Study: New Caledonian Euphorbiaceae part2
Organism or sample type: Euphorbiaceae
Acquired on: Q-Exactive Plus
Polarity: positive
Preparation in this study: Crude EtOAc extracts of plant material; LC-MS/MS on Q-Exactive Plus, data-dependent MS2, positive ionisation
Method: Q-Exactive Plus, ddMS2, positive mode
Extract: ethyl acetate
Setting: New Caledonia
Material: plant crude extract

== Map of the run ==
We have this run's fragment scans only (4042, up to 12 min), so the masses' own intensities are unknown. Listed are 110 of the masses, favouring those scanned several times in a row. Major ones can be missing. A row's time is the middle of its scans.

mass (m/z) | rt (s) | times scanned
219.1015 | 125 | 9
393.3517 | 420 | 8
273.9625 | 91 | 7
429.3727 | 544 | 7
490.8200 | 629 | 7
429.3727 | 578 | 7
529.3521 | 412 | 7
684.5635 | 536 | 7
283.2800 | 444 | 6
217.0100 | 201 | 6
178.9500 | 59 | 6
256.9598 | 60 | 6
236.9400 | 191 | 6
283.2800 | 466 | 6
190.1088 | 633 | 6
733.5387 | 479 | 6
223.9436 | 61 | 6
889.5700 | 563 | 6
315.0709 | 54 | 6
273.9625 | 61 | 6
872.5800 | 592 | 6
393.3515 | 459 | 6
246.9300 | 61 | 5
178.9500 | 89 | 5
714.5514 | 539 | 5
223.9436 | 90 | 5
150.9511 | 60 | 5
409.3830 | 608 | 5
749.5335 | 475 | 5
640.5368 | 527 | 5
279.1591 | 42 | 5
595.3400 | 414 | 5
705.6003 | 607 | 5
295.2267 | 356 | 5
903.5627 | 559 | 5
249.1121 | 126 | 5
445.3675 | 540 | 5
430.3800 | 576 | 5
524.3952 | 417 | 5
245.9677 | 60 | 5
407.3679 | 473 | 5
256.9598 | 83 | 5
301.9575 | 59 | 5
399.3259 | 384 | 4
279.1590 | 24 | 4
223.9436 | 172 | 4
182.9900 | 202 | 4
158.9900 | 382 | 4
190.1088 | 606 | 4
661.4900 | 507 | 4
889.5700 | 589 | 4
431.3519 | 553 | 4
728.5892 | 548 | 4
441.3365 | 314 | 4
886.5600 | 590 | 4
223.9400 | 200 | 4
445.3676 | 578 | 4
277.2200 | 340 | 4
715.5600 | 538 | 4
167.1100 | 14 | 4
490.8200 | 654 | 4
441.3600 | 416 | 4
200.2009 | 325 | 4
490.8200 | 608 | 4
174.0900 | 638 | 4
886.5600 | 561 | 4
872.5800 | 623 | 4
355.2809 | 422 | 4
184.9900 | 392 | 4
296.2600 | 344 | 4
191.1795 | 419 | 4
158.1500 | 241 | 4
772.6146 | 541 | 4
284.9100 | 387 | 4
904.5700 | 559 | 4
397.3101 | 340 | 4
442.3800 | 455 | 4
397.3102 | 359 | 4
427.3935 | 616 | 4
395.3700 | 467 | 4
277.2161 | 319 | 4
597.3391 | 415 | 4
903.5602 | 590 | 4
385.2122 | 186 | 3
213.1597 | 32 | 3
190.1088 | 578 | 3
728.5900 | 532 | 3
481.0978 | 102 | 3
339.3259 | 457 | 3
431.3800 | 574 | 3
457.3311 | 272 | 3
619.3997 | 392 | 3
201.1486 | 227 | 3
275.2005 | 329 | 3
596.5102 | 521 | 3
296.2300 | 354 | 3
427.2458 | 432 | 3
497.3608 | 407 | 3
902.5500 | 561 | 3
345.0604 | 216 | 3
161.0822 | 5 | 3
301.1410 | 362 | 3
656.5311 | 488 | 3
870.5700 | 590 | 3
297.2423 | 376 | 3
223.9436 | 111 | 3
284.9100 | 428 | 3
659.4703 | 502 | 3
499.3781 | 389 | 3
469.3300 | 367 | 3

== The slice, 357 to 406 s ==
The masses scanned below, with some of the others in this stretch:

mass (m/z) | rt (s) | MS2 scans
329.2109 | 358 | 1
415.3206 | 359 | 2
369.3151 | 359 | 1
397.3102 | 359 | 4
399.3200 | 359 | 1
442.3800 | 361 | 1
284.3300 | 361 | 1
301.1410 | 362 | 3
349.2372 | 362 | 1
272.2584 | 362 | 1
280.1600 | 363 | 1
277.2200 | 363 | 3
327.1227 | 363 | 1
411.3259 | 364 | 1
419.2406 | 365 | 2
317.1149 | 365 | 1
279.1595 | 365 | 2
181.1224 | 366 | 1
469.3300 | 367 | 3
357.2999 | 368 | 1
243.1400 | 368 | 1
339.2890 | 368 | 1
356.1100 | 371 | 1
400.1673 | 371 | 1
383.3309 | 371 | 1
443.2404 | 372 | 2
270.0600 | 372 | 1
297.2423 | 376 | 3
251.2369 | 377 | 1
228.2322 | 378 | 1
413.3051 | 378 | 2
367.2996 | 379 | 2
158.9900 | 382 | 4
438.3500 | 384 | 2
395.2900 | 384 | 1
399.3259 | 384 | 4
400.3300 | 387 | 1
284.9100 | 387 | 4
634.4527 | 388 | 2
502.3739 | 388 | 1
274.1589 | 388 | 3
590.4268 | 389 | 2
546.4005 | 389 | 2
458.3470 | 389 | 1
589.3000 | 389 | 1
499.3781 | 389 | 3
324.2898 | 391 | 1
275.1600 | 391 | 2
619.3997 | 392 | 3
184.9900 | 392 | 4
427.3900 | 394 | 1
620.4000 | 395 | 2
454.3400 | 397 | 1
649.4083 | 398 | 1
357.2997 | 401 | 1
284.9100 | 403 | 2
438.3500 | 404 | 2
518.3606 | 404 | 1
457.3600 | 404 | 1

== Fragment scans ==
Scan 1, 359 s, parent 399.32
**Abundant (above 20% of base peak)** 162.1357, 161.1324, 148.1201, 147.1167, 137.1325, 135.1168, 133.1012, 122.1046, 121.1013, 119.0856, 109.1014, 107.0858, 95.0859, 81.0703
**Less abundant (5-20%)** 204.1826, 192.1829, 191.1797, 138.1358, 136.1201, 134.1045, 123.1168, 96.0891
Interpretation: Small ions: 161.1324 C12H17+, 147.1167 C11H15+, 137.1325 C10H17+, 135.1168 C10H15+, 133.1012 C10H13+, 123.1168 C9H15+, 119.0856 C9H11+, 109.1014 C8H13+, 107.0858 C8H11+, 95.0859 C7H11+, 81.0703 C6H9+.

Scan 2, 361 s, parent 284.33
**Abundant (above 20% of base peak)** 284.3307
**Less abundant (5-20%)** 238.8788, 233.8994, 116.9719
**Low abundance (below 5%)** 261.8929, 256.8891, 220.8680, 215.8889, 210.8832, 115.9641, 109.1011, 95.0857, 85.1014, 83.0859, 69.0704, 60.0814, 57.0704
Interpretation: Small ions: 83.0859 C6H11+, 69.0704 C5H9+.

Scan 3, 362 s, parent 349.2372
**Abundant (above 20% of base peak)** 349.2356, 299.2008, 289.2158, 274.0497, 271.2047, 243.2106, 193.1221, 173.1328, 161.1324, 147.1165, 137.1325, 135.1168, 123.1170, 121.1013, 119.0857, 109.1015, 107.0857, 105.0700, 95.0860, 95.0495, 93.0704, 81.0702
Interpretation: C21H32O4, [M+H]+: agathicacid 15-methylester or an isomer (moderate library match). C=C1CCC2C(C)(C(=O)O)CCCC2(C)C1CCC(C)=CC(=O)OC. Compound class: Lipids and lipid-like molecules / Prenol lipids.
Fragment ions:
  81.0702 C6H9+
  93.0704 C7H9+
  95.0495 C6H7O+
  95.0860 C7H11+
  105.0700 C8H9+
  107.0857 C8H11+
  109.1015 C8H13+
  119.0857 C9H11+
  135.1168 C10H15+
  147.1165 C11H15+
  161.1324 C12H17+
  173.1328 C13H17+
  193.1221 C12H17O2+
  243.2106 C18H27+
  289.2158 C19H29O2+ loss of C2H4O2
  299.2008 C20H27O2+
  349.2356 precursor

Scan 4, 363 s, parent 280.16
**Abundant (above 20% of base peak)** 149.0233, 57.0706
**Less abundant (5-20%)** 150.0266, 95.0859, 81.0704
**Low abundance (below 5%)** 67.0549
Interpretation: Small ions: 81.0704 C6H9+.

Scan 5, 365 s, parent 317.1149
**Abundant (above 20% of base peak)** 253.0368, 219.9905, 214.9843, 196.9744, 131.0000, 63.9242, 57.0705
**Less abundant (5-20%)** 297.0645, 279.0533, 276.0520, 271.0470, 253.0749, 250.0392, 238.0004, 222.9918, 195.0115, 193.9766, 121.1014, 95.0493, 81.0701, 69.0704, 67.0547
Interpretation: Small ions: 95.0493 C6H7O+, 81.0701 C6H9+, 69.0704 C5H9+, 67.0547 C5H7+.

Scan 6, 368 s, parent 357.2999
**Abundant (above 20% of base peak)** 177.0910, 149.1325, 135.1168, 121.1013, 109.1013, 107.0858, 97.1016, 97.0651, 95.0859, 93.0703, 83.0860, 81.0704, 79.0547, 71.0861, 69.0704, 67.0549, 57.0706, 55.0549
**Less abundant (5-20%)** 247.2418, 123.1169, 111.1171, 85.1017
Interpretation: Lipid MG 18:1 (C21H40O4, [M+H]+), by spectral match. Belongs to monoacylglycerol.
Fragment ions:
  55.0549 C4H7+
  57.0706 C4H9+
  67.0549 C5H7+
  69.0704 C5H9+
  71.0861 C5H11+
  79.0547 C6H7+
  81.0704 C6H9+
  83.0860 C6H11+
  85.1017 C6H13+
  93.0703 C7H9+
  95.0859 C7H11+
  97.0651 C6H9O+
  97.1016 C7H13+
  107.0858 C8H11+
  109.1013 C8H13+
  111.1171 C8H15+
  123.1169 C9H15+
  135.1168 C10H15+
  149.1325 C11H17+
  247.2418 C18H31+

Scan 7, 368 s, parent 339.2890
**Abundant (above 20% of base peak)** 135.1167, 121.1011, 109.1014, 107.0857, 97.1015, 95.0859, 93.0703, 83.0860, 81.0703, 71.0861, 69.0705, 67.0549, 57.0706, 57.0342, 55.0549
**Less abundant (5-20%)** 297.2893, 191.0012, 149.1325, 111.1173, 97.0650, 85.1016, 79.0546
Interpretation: Elutes with scan 6, and the two masses fit one molecule, C21H40O4, as [M+H]+ there and [M+H-H2O]+ here. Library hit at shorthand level: MG 18:1 | C21H40O4 | [M+H-H2O]+. Class: monoacylglycerol.
Fragment ions:
  55.0549 C4H7+
  57.0342 C3H5O+
  57.0706 C4H9+
  67.0549 C5H7+
  69.0705 C5H9+
  71.0861 C5H11+
  79.0546 C6H7+
  81.0703 C6H9+
  83.0860 C6H11+
  85.1016 C6H13+
  93.0703 C7H9+
  95.0859 C7H11+
  97.0650 C6H9O+
  97.1015 C7H13+
  107.0857 C8H11+
  109.1014 C8H13+
  111.1173 C8H15+
  135.1167 C10H15+
  149.1325 C11H17+

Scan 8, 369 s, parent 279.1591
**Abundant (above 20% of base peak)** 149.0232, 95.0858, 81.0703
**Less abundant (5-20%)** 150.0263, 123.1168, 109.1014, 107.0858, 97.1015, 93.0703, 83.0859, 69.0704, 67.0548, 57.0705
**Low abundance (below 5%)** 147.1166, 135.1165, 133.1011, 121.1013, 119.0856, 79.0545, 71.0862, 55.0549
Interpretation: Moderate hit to Dibutyl phthalate, CCCCOC(=O)c1ccccc1C(=O)OCCCC; C16H22O4 as [M+H]+. The formula is firmer than the structure. Class: Benzene and substituted derivatives.
Fragment ions:
  55.0549 C4H7+
  67.0548 C5H7+
  69.0704 C5H9+
  81.0703 C6H9+
  93.0703 C7H9+
  95.0858 C7H11+
  109.1014 C8H13+
  119.0856 C9H11+
  123.1168 C9H15+
  133.1011 C10H13+
  135.1165 C10H15+
  149.0232 C8H5O3+

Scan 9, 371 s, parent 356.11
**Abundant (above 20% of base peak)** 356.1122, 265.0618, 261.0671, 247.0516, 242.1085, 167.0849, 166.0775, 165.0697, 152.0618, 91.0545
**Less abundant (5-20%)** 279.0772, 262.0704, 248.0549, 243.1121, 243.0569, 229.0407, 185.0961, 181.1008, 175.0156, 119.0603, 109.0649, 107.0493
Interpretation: Small ions: 119.0603 C7H7N2+, 109.0649 C7H9O+, 107.0493 C7H7O+, 91.0545 C7H7+.

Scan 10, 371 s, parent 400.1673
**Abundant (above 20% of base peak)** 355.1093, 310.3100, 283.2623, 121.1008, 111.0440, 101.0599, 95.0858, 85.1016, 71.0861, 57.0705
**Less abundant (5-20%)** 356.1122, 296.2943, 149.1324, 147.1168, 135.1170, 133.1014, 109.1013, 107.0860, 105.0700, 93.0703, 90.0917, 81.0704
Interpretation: Small ions: 149.1324 C11H17+, 147.1168 C11H15+, 135.1170 C10H15+, 133.1014 C10H13+, 111.0440 C6H7O2+, 109.1013 C8H13+, 107.0860 C8H11+, 105.0700 C8H9+, 101.0599 C5H9O2+, 95.0858 C7H11+, 93.0703 C7H9+, 90.0917 C4H12NO+, 85.1016 C6H13+, 81.0704 C6H9+.

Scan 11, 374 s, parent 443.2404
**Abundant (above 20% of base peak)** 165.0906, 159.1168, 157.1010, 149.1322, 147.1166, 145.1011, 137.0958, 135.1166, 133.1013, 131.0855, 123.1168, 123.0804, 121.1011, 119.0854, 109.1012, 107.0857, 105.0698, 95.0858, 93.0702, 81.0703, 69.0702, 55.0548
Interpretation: Small ions: 159.1168 C12H15+, 157.1010 C12H13+, 149.1322 C11H17+, 147.1166 C11H15+, 145.1011 C11H13+, 135.1166 C10H15+, 133.1013 C10H13+, 131.0855 C10H11+, 123.1168 C9H15+, 123.0804 C8H11O+, 119.0854 C9H11+, 109.1012 C8H13+, 107.0857 C8H11+, 105.0698 C8H9+, 95.0858 C7H11+, 93.0702 C7H9+, 81.0703 C6H9+, 69.0702 C5H9+.

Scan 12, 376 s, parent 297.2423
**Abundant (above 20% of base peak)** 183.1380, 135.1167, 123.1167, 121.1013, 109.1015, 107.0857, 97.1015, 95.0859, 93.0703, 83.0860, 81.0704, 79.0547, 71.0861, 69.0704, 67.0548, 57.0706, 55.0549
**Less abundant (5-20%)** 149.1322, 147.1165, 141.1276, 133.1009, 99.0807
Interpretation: FA 18:2;O, C18H32O3, [M+H]+ (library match). Compound class: fatty acid.
Fragment ions:
  55.0549 C4H7+
  57.0706 C4H9+
  67.0548 C5H7+
  69.0704 C5H9+
  71.0861 C5H11+
  79.0547 C6H7+
  81.0704 C6H9+
  83.0860 C6H11+
  93.0703 C7H9+
  95.0859 C7H11+
  97.1015 C7H13+
  99.0807 C6H11O+
  107.0857 C8H11+
  109.1015 C8H13+
  123.1167 C9H15+
  133.1009 C10H13+
  135.1167 C10H15+
  147.1165 C11H15+
  149.1322 C11H17+

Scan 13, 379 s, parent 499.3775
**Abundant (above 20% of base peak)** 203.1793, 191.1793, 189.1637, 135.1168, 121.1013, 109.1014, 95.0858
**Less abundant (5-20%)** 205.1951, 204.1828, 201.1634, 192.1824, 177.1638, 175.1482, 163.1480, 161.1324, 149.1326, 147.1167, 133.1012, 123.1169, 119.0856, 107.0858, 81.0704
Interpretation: [M+H]+, C32H50O4, CC(=O)OC1CCC2(C)C(CCC3(C)C2CC=C2C4C(C)C(C)CCC4(C(=O)O)CCC23C)C1(C)C, Ursolic acid 3-acetate [level 2] The isomer Oleanolic acid 3-acetate (CC(=O)OC1CCC2(C)C(CCC3(C)C2CC=C2C4CC(C)(C)CCC4(C(=O)O)CCC23C)C1(C)C) fits about as well. (Lipids and lipid-like molecules / Prenol lipids).
Fragment ions:
  81.0704 C6H9+
  95.0858 C7H11+
  107.0858 C8H11+
  109.1014 C8H13+
  119.0856 C9H11+
  123.1169 C9H15+
  133.1012 C10H13+
  135.1168 C10H15+
  147.1167 C11H15+
  149.1326 C11H17+
  161.1324 C12H17+
  163.1480 C12H19+
  175.1482 C13H19+
  177.1638 C13H21+
  189.1637 C14H21+
  191.1793 C14H23+
  201.1634 C15H21+
  203.1793 C15H23+
  205.1951 C15H25+

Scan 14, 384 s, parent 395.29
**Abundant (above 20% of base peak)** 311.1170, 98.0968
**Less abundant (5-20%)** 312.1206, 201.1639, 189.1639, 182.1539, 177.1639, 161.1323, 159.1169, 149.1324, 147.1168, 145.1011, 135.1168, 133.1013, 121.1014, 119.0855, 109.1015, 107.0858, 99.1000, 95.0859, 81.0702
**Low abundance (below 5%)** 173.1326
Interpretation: Small ions: 161.1323 C12H17+, 159.1169 C12H15+, 149.1324 C11H17+, 147.1168 C11H15+, 145.1011 C11H13+, 135.1168 C10H15+, 133.1013 C10H13+, 119.0855 C9H11+, 109.1015 C8H13+, 107.0858 C8H11+, 98.0968 C6H12N+, 95.0859 C7H11+, 81.0702 C6H9+.

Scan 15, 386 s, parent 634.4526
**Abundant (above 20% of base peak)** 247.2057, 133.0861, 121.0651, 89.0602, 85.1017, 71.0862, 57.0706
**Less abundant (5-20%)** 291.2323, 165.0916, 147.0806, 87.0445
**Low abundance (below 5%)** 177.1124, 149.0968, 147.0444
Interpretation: C33H60O10, seen as [M+NH4]+. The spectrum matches Nonoxynol-9, CCCCCCCCCc1ccc(OCCOCCOCCOCCOCCOCCOCCOCCOCCO)cc1 (MSI level 2). Compound class: Phenol ethers.
Fragment ions:
  57.0706 C4H9+ (piece *CCCC)
  71.0862 C5H11+ (piece *CCCCC)
  85.1017 C6H13+ (piece *CCCCCC)
  87.0445 C4H7O2+
  89.0602 C4H9O2+ (piece *CCOCCO)
  121.0651 C8H9O+
  133.0861 C6H13O3+ (piece *CCOCCOCCO)
  147.0806 C10H11O+
  149.0968 C10H13O+
  165.0916 C10H13O2+
  177.1124 C8H17O4+ (piece *CCOCCOCCOCCO)
  247.2057 C17H27O+ (piece *CCOc1ccc(CCCCCCCCC)cc1)
  291.2323 C19H31O2+ (piece *CCOCCOc1ccc(CCCCCCCCC)cc1)

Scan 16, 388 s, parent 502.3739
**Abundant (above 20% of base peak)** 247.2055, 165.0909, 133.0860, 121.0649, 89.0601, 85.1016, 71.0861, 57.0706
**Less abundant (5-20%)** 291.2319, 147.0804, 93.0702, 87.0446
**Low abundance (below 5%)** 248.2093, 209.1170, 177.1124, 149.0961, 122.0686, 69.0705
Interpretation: Small ions: 147.0804 C10H11O+, 133.0860 C6H13O3+, 121.0649 C8H9O+, 93.0702 C7H9+, 89.0601 C4H9O2+, 87.0446 C4H7O2+, 85.1016 C6H13+.

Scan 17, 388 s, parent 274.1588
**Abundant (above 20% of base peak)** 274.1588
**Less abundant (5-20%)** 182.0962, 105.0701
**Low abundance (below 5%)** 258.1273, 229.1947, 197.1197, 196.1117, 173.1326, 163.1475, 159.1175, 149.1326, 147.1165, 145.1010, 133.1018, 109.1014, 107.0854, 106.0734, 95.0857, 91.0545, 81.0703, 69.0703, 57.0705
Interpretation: Small ions: 159.1175 C12H15+, 149.1326 C11H17+, 133.1018 C10H13+, 109.1014 C8H13+, 107.0854 C8H11+, 105.0701 C8H9+, 95.0857 C7H11+, 91.0545 C7H7+, 81.0703 C6H9+, 69.0703 C5H9+.

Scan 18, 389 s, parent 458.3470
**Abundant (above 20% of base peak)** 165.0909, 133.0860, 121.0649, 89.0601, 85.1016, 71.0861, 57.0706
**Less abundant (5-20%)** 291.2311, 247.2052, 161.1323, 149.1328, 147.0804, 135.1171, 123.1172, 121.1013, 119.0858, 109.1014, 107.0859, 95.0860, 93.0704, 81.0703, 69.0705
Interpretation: Small ions: 161.1323 C12H17+, 149.1328 C11H17+, 135.1171 C10H15+, 133.0860 C6H13O3+, 123.1172 C9H15+, 121.0649 C8H9O+, 119.0858 C9H11+, 109.1014 C8H13+, 107.0859 C8H11+, 95.0860 C7H11+, 93.0704 C7H9+, 89.0601 C4H9O2+, 85.1016 C6H13+, 81.0703 C6H9+.

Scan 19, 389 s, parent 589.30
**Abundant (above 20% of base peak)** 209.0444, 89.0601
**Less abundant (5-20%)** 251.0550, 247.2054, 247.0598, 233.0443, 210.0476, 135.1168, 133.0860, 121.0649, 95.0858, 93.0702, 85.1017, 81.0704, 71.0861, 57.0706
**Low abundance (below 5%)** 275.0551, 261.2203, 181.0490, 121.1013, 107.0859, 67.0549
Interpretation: Small ions: 135.1168 C10H15+, 133.0860 C6H13O3+, 121.0649 C8H9O+, 95.0858 C7H11+, 93.0702 C7H9+, 89.0601 C4H9O2+, 85.1017 C6H13+, 81.0704 C6H9+.

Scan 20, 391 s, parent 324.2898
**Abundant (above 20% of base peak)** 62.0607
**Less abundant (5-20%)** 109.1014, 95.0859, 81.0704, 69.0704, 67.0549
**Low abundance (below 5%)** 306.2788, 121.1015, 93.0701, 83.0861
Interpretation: Lipid NAE 18:2 (C20H37NO2, [M+H]+), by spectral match. The chain is known only by its carbons and double bonds. Compound class: N-acylethanolamine.
Fragment ions:
  62.0607 C2H8NO+
  67.0549 C5H7+
  69.0704 C5H9+
  81.0704 C6H9+
  83.0861 C6H11+
  93.0701 C7H9+
  95.0859 C7H11+
  109.1014 C8H13+
  306.2788 C20H36NO+ loss of H2O

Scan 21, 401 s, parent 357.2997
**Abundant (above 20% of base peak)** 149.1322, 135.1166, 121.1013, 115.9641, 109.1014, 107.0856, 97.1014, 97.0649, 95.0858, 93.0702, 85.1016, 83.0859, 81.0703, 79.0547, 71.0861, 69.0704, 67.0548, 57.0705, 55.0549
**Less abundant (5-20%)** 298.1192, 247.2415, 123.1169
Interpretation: C21H40O4, seen as [M+H]+: MG 18:1. Compound class: monoacylglycerol.
Fragment ions:
  55.0549 C4H7+
  57.0705 C4H9+
  67.0548 C5H7+
  69.0704 C5H9+
  71.0861 C5H11+
  79.0547 C6H7+
  81.0703 C6H9+
  83.0859 C6H11+
  85.1016 C6H13+
  93.0702 C7H9+
  95.0858 C7H11+
  97.0649 C6H9O+
  97.1014 C7H13+
  107.0856 C8H11+
  109.1014 C8H13+
  123.1169 C9H15+
  135.1166 C10H15+
  149.1322 C11H17+
  247.2415 C18H31+

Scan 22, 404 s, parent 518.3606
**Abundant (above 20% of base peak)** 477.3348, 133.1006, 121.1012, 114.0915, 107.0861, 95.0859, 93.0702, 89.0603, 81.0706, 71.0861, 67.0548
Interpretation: Small ions: 114.0915 C6H12NO+, 107.0861 C8H11+, 95.0859 C7H11+, 93.0702 C7H9+, 89.0603 C4H9O2+, 71.0861 C5H11+, 67.0548 C5H7+.

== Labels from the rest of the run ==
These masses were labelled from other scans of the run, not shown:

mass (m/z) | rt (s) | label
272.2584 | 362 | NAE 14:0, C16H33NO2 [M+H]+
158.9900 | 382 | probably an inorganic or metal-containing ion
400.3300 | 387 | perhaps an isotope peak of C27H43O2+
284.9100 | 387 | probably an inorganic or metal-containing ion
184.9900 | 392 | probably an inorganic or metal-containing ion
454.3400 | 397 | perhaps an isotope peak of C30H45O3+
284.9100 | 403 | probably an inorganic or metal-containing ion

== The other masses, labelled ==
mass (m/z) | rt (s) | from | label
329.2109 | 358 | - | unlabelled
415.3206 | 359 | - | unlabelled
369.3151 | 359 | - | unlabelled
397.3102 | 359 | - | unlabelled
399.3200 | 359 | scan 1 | unlabelled
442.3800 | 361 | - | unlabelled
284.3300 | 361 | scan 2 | unlabelled
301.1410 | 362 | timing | probably [M+Na]+ of the molecule that gives 279.1595 (tentatively Dibutyl phthalate or an isomer), usually a lab contaminant
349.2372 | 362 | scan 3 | tentatively agathicacid 15-methylester or an isomer, C21H32O4 [M+H]+
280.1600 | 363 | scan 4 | unlabelled
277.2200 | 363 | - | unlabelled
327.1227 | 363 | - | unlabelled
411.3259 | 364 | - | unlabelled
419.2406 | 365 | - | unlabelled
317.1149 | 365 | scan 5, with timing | probably [M+K]+ of the molecule that gives 279.1595 (tentatively Dibutyl phthalate or an isomer), usually a lab contaminant
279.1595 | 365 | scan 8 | tentatively Dibutyl phthalate or an isomer, C16H22O4 [M+H]+, usually a lab contaminant
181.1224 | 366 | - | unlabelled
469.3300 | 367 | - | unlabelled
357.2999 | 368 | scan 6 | putatively MG 18:1, C21H40O4 [M+H]+
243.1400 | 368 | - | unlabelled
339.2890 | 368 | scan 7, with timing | probably [M+H-H2O]+ of the molecule that gives 357.2999 (putatively MG 18:1)
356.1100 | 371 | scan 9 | unlabelled
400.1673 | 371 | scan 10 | unlabelled
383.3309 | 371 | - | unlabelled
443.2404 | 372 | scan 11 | unlabelled
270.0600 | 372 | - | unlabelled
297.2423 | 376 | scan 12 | putatively FA 18:2;O, C18H32O3 [M+H]+
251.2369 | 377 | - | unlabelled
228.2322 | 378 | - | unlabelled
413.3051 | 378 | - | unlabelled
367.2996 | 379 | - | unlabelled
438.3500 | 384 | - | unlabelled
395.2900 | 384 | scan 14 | unlabelled
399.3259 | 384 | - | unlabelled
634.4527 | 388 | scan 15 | putatively Nonoxynol-9, C33H60O10 [M+NH4]+, usually a lab contaminant
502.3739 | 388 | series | probably an ethoxylated polymer, in a series 44.026 Da apart in neutral mass
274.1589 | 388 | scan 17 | unlabelled
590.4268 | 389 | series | probably an ethoxylated polymer, in a series 44.026 Da apart in neutral mass
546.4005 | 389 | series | probably an ethoxylated polymer, in a series 44.026 Da apart in neutral mass
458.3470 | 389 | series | probably an ethoxylated polymer, in a series 44.026 Da apart in neutral mass
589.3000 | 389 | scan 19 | unlabelled
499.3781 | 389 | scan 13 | putatively Ursolic acid 3-acetate or an isomer, C32H50O4 [M+H]+
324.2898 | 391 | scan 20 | putatively NAE 18:2, C20H37NO2 [M+H]+
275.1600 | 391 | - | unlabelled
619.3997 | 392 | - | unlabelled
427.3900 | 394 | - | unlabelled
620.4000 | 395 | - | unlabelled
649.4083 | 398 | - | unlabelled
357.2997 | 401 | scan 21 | putatively MG 18:1, C21H40O4 [M+H]+
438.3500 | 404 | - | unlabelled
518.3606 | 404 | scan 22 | unlabelled
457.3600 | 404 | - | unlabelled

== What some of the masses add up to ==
- At 365 s, 3 masses probably come from one molecule, tentatively Dibutyl phthalate or an isomer (C16H22O4), usually a lab contaminant: 279.1595 [M+H]+, 301.1410 [M+Na]+ and 317.1149 [M+K]+.
- At 368 s, 2 masses probably come from one molecule, putatively MG 18:1 (C21H40O4): 357.2999 [M+H]+ and 339.2890 [M+H-H2O]+.